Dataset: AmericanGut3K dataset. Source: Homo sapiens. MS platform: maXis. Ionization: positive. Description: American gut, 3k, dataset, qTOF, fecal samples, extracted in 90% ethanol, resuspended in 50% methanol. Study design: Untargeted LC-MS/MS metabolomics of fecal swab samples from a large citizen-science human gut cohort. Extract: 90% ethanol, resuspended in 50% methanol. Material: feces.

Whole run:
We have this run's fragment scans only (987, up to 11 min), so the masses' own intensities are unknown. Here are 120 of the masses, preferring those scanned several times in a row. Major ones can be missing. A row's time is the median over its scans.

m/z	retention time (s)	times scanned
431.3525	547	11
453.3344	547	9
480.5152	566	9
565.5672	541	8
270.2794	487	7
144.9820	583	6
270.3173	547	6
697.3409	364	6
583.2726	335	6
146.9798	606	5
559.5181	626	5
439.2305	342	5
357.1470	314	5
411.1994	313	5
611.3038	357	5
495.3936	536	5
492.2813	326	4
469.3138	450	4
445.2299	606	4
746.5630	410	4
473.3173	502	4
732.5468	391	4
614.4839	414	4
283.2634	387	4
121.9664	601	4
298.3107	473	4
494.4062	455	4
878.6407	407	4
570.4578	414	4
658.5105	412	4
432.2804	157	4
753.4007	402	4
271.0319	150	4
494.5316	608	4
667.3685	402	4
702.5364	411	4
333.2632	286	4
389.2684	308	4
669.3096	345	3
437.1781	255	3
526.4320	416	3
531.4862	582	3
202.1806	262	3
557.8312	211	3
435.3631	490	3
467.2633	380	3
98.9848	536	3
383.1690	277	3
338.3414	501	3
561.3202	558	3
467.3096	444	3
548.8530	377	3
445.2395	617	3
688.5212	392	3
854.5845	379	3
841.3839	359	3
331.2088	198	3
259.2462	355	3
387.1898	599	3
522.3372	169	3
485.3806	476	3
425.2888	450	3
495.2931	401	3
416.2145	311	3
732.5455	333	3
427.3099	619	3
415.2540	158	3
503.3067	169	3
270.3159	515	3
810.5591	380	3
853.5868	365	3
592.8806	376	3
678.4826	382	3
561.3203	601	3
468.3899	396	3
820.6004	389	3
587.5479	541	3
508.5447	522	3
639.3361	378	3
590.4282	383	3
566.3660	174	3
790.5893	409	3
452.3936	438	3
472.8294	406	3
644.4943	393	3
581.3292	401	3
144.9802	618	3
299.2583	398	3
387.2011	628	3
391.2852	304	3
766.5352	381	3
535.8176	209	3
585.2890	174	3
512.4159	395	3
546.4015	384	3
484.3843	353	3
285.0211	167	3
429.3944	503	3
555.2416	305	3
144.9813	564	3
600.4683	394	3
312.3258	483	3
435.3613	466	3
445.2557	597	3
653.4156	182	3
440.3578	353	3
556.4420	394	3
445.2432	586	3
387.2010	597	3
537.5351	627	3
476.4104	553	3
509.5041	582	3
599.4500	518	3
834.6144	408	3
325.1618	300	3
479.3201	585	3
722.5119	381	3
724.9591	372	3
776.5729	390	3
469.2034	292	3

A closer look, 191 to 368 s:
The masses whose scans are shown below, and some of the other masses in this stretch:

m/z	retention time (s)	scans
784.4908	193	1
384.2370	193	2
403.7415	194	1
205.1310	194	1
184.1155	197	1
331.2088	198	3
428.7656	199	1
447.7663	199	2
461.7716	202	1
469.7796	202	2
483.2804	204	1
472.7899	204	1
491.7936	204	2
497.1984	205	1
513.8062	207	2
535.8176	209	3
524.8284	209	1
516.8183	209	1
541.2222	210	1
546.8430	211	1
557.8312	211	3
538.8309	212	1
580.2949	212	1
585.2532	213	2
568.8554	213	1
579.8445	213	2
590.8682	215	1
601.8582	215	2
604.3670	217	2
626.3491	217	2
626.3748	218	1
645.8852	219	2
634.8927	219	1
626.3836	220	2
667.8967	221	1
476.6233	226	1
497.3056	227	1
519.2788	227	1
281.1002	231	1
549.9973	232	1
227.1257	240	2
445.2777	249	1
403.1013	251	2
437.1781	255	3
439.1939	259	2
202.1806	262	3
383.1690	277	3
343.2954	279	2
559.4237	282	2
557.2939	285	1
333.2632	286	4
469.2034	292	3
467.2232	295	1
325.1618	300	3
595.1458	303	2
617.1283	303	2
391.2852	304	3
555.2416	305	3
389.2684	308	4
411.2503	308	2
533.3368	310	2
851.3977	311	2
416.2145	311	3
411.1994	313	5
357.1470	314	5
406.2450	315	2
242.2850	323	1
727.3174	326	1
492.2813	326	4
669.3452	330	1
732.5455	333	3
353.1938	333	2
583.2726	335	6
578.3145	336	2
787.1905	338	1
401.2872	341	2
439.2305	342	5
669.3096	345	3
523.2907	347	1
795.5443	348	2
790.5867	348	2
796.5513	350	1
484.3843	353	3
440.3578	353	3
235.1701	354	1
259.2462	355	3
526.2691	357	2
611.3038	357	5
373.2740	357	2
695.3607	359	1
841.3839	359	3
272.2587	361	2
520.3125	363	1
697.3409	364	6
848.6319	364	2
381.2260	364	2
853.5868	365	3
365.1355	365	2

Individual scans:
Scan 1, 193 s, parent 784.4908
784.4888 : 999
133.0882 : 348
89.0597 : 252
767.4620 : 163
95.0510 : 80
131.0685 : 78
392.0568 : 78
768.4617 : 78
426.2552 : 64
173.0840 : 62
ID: Tentative composition C34H74NO18+. Confidence 0.75.
Peaks: 89.0597 = C4H9O2+; 173.0840 = C11H11NO+•; 426.2552 = C30H34O2+•; 767.4620 = C34H71O18+ loss of NH3; 768.4617 = C33H70NO18+ loss of CH4; 784.4888 = C34H74NO18+ (precursor)

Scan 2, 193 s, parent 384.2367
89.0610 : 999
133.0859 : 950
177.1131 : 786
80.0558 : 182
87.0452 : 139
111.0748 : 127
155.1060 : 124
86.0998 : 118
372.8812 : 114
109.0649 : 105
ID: Tentative composition C20H34NO6+. A better scan would help confirm this.

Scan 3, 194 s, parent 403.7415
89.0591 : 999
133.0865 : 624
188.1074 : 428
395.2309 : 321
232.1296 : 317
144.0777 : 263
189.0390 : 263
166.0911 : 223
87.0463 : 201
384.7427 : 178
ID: By mass alone: 133.0865 C6H13O3+, 89.0591 C4H9O2+.

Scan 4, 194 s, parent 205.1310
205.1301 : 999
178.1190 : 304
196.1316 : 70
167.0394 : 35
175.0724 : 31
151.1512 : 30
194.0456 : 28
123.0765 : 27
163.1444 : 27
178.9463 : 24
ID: The ion is C10H18N2NaO+. A better scan would help confirm this. Confidence 0.93.
Peaks: 178.1190 = C9H17NNaO+ loss of HCN; 205.1301 = C10H18N2NaO+ (precursor)

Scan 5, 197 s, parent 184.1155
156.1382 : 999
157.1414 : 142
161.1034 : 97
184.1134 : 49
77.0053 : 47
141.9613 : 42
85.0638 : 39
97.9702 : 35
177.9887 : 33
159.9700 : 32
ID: Reads as inorganic or metal-containing ion. A better scan would help confirm this. Confidence 0.71.

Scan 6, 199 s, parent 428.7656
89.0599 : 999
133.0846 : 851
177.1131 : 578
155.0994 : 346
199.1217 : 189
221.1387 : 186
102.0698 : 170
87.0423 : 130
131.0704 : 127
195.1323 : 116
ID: By mass alone: 131.0704 C6H11O3+, 89.0599 C4H9O2+.

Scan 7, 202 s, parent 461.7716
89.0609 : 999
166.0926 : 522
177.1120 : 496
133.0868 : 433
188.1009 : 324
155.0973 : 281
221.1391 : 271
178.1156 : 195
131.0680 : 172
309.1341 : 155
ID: Unknown.

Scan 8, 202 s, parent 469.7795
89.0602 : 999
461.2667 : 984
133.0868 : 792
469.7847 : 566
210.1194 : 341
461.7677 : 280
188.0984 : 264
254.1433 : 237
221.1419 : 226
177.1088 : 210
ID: By mass alone: 89.0602 C4H9O2+.

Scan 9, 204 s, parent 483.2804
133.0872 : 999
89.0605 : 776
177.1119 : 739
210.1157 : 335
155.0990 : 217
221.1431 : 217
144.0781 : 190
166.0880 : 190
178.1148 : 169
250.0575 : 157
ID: Tentative composition C22H43O11+. Another ion of the same compound would help confirm this.

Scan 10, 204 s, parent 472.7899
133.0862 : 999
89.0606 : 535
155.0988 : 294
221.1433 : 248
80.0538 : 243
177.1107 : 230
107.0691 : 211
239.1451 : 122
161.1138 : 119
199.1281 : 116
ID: By mass alone: 133.0862 C6H13O3+, 107.0691 C4H11O3+, 89.0606 C4H9O2+.

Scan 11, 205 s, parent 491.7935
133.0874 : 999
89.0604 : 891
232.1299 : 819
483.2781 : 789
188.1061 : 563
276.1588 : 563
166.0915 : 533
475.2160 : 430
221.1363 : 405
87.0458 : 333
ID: By mass alone: 89.0604 C4H9O2+.

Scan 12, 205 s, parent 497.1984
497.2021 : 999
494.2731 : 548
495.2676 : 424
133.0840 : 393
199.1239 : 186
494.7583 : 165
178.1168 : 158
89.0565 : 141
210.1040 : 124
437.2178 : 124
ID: No confident match or formula.

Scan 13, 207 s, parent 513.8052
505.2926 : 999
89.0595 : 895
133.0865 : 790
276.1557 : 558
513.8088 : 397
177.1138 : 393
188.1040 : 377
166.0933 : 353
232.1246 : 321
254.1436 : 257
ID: By mass alone: 133.0865 C6H13O3+, 89.0595 C4H9O2+.

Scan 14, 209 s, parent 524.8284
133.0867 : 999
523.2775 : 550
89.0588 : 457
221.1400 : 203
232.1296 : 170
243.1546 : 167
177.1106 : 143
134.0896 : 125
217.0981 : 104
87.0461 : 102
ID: By mass alone: 133.0867 C6H13O3+, 89.0588 C4H9O2+.

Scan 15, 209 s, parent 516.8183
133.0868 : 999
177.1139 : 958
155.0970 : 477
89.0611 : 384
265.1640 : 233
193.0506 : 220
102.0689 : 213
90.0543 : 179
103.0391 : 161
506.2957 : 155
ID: By mass alone: 103.0391 C4H7O3+, 90.0543 C3H8NO2+.

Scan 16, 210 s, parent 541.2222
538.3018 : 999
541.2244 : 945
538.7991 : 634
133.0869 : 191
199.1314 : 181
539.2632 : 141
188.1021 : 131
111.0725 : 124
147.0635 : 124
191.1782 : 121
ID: No annotation.

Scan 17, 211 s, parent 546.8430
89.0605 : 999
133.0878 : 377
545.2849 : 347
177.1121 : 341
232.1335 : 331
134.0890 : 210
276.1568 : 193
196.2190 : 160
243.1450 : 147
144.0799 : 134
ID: By mass alone: 144.0799 C10H10N+, 89.0605 C4H9O2+.

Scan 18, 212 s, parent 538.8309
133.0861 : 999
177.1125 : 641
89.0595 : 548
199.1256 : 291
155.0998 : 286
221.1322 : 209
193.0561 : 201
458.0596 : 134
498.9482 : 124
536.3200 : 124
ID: By mass alone: 133.0861 C6H13O3+, 89.0595 C4H9O2+.

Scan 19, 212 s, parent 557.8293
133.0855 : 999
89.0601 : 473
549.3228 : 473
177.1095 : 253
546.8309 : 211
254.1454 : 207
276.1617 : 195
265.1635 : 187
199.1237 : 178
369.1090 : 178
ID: By mass alone: 89.0601 C4H9O2+.

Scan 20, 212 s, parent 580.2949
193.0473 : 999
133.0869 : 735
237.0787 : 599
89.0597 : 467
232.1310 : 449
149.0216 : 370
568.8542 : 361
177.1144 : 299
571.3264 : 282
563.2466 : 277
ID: Tentative composition C26H46NO13+. A better scan would help confirm this.

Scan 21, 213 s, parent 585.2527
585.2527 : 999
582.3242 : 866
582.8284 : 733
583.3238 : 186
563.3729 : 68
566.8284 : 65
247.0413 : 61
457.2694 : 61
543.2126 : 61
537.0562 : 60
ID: Tentative composition C26H42NaO13+. Another ion of the same compound would help confirm this. Much of the strong signal is not assigned to this ion.

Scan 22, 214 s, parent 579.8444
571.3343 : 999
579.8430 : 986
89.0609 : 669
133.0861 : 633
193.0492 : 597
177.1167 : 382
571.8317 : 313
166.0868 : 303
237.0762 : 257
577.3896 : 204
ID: By mass alone: 166.0868 C9H12NO2+, 133.0861 C6H13O3+.

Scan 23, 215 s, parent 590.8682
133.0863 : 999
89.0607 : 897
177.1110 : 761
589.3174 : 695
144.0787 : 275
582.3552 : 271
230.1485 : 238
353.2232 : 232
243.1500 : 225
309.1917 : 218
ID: By mass alone: 133.0863 C6H13O3+.

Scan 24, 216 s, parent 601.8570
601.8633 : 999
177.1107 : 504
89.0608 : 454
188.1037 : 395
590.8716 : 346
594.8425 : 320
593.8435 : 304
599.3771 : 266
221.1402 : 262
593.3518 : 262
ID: Not annotated.

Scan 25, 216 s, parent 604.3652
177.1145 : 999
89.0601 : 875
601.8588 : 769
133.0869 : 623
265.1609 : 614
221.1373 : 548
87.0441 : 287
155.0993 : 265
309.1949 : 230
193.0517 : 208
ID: Tentative composition C30H54NO11+. A better scan would help confirm this.

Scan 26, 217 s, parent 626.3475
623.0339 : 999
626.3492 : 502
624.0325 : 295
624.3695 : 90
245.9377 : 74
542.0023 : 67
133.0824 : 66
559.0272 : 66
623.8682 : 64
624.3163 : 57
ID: The ion is C30H53NNaO11+. Another ion of the same compound would help confirm this. Much of the strong signal is not assigned to this ion.

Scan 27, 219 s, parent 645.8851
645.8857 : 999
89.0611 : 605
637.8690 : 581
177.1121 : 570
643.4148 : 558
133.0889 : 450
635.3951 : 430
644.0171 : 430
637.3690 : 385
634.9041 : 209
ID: Not annotated.

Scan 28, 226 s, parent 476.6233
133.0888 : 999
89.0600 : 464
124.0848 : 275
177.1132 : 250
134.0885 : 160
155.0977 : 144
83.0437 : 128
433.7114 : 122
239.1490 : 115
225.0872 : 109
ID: By mass alone: 89.0600 C4H9O2+.

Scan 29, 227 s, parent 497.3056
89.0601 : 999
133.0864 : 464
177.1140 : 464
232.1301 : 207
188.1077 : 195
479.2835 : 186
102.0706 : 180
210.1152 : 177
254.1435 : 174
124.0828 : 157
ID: By mass alone: 133.0864 C6H13O3+, 89.0601 C4H9O2+.

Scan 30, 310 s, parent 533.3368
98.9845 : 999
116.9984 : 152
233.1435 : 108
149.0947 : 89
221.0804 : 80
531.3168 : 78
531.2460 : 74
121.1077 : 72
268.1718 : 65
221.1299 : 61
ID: The ion is C24H55O8P2+. Confidence 0.92.
Peaks: 98.9845 = H4O4P+; 221.1299 = C10H22O3P+

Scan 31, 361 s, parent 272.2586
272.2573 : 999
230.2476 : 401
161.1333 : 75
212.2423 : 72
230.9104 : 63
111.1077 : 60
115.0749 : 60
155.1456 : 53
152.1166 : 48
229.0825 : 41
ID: The ion is C16H34NO2+. Confidence 0.98.
Peaks: 115.0749 = C6H11O2+; 230.2476 = C14H32NO+ loss of C2H2O; 272.2573 = C16H34NO2+ (precursor)
Structure candidates for C16H33NO2 [M+H]+, most likely first: N-dodecyl-N-(2-hydroxyethyl)acetamide, CCCCCCCCCCCCN(CCO)C(C)=O: 0.09; 12-(dimethylamino)dodecyl acetate, CC(=O)OCCCCCCCCCCCCN(C)C: 0.06; something else: 0.85

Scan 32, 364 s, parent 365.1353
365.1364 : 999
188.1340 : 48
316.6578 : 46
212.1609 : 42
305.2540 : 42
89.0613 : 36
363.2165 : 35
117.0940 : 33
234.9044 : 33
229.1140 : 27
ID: The ion is C20H22NaO5+. Another ion of the same compound would help confirm this.

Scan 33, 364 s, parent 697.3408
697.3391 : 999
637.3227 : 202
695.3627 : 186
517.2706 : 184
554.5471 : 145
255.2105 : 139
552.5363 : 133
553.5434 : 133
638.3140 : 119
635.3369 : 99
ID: Tentative composition C33H54NaO14+.

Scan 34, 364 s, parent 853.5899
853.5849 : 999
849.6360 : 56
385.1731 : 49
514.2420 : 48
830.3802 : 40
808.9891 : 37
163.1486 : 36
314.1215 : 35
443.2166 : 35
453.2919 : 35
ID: Tentative composition C42H86NaO15+. Another ion of the same compound would help confirm this.

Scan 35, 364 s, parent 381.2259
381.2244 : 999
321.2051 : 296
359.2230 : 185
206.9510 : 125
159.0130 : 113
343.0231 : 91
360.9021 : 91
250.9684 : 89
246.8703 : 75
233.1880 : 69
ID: Tentative composition C19H34NaO6+. A better scan would help confirm this.

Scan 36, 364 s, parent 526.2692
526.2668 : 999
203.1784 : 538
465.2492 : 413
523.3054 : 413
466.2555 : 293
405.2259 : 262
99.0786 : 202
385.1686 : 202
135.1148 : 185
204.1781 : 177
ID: Unassigned.

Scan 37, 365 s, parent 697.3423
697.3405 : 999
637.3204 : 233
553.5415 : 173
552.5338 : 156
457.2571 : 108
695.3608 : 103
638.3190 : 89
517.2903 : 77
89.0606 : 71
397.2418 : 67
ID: Tentative composition C33H54NaO14+. A better scan would help confirm this.

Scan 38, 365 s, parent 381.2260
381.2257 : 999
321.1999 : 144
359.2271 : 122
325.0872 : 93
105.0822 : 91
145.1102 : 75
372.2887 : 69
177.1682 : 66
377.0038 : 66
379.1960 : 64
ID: Tentative composition C19H34NaO6+. A better scan would help confirm this.

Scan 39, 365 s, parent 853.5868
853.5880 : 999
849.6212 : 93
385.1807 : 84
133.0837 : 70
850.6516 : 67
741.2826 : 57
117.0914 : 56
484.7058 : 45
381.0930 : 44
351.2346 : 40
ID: Tentative composition C42H86NaO15+. Another ion of the same compound would help confirm this.

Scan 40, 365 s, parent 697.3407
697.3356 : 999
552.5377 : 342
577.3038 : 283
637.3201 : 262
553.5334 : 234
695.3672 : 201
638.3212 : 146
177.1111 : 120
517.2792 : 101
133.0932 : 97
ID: Tentative composition C33H54NaO14+. A better scan would help confirm this.

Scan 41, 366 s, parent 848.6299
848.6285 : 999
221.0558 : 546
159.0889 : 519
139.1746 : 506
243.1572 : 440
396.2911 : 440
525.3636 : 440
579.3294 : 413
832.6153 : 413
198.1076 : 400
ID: Tentative composition C42H90NO15+. A better scan would help confirm this. Much of the strong signal is not assigned to this ion.

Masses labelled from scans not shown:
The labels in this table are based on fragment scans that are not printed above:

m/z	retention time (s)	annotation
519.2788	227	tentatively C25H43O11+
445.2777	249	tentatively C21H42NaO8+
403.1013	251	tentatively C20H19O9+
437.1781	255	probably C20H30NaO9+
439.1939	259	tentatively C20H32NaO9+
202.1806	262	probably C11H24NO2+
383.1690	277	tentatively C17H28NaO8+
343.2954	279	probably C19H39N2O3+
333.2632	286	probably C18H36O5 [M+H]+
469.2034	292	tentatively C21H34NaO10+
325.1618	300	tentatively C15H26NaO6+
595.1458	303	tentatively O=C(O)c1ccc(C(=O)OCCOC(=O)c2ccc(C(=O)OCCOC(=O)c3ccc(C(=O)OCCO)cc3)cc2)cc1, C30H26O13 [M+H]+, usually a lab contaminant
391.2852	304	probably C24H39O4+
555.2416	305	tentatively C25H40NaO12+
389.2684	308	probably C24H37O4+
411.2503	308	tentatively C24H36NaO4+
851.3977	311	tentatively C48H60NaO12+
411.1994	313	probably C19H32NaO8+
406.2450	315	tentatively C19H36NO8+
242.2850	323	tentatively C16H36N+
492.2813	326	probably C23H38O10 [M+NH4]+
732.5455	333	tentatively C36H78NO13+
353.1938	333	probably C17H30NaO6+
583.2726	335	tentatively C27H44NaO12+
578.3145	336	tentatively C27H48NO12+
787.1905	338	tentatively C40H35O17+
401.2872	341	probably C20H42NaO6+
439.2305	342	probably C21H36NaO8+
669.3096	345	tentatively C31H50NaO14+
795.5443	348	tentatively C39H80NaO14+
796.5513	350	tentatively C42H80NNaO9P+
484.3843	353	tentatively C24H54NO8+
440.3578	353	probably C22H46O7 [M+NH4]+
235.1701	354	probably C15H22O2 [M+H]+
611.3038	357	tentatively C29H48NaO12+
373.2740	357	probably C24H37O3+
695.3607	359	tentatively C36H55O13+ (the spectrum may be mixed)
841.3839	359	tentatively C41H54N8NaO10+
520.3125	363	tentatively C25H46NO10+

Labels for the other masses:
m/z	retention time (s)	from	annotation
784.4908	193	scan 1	tentatively C34H74NO18+
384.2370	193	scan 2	tentatively C20H34NO6+
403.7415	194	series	probably a PEG-type polymer or detergent, one of a series with steps of C2H4O
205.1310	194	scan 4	probably C10H18N2NaO+
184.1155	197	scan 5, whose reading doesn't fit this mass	unassigned
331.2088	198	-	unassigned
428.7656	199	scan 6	unassigned
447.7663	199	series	probably a PEG-type polymer or detergent, one of a series with steps of C2H4O
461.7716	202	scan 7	unassigned
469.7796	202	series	probably a PEG-type polymer or detergent, one of a series with steps of C2H4O
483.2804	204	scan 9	tentatively C22H43O11+
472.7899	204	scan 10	unassigned
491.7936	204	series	probably a PEG-type polymer or detergent, one of a series with steps of C2H4O
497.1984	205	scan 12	unassigned
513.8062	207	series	probably a PEG-type polymer or detergent, one of a series with steps of C2H4O
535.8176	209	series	probably a PEG-type polymer or detergent, one of a series with steps of C2H4O
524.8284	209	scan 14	unassigned
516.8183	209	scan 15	unassigned
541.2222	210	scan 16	unassigned
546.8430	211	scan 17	unassigned
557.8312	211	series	probably a PEG-type polymer or detergent, one of a series with steps of C2H4O
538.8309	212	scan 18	unassigned
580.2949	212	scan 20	tentatively C26H46NO13+
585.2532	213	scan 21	tentatively C26H42NaO13+ (the spectrum may be mixed)
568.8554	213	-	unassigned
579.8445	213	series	probably a PEG-type polymer or detergent, one of a series with steps of C2H4O
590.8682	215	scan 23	unassigned
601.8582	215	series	probably a PEG-type polymer or detergent, one of a series with steps of C2H4O
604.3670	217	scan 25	tentatively C30H54NO11+
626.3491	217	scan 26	probably C30H53NNaO11+ (the spectrum may be mixed)
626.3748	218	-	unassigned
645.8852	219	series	probably a PEG-type polymer or detergent, one of a series with steps of C2H4O
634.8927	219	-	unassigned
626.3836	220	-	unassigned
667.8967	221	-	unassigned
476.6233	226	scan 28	unassigned
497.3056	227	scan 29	unassigned
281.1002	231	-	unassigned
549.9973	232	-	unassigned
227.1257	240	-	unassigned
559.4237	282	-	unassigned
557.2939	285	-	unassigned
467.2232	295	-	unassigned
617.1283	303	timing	probably [M+Na]+ of the molecule that gives 595.1458 (C30H26O13), usually a lab contaminant
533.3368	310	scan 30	C24H55O8P2+
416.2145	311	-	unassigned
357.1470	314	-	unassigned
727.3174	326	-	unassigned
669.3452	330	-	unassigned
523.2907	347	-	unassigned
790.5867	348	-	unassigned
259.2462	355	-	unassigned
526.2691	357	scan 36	unassigned
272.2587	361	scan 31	C16H34NO2+
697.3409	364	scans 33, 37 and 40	tentatively C33H54NaO14+
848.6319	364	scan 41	tentatively C42H90NO15+ (the spectrum may be mixed)
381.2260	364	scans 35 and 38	tentatively C19H34NaO6+
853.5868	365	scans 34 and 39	tentatively C42H86NaO15+
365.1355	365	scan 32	probably C20H22NaO5+

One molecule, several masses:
- At 303 s, 2 masses probably come from one molecule, tentatively O=C(O)c1ccc(C(=O)OCCOC(=O)c2ccc(C(=O)OCCOC(=O)c3ccc(C(=O)OCCO)cc3)cc2)cc1 (C30H26O13), usually a lab contaminant: 595.1458 [M+H]+ and 617.1283 [M+Na]+.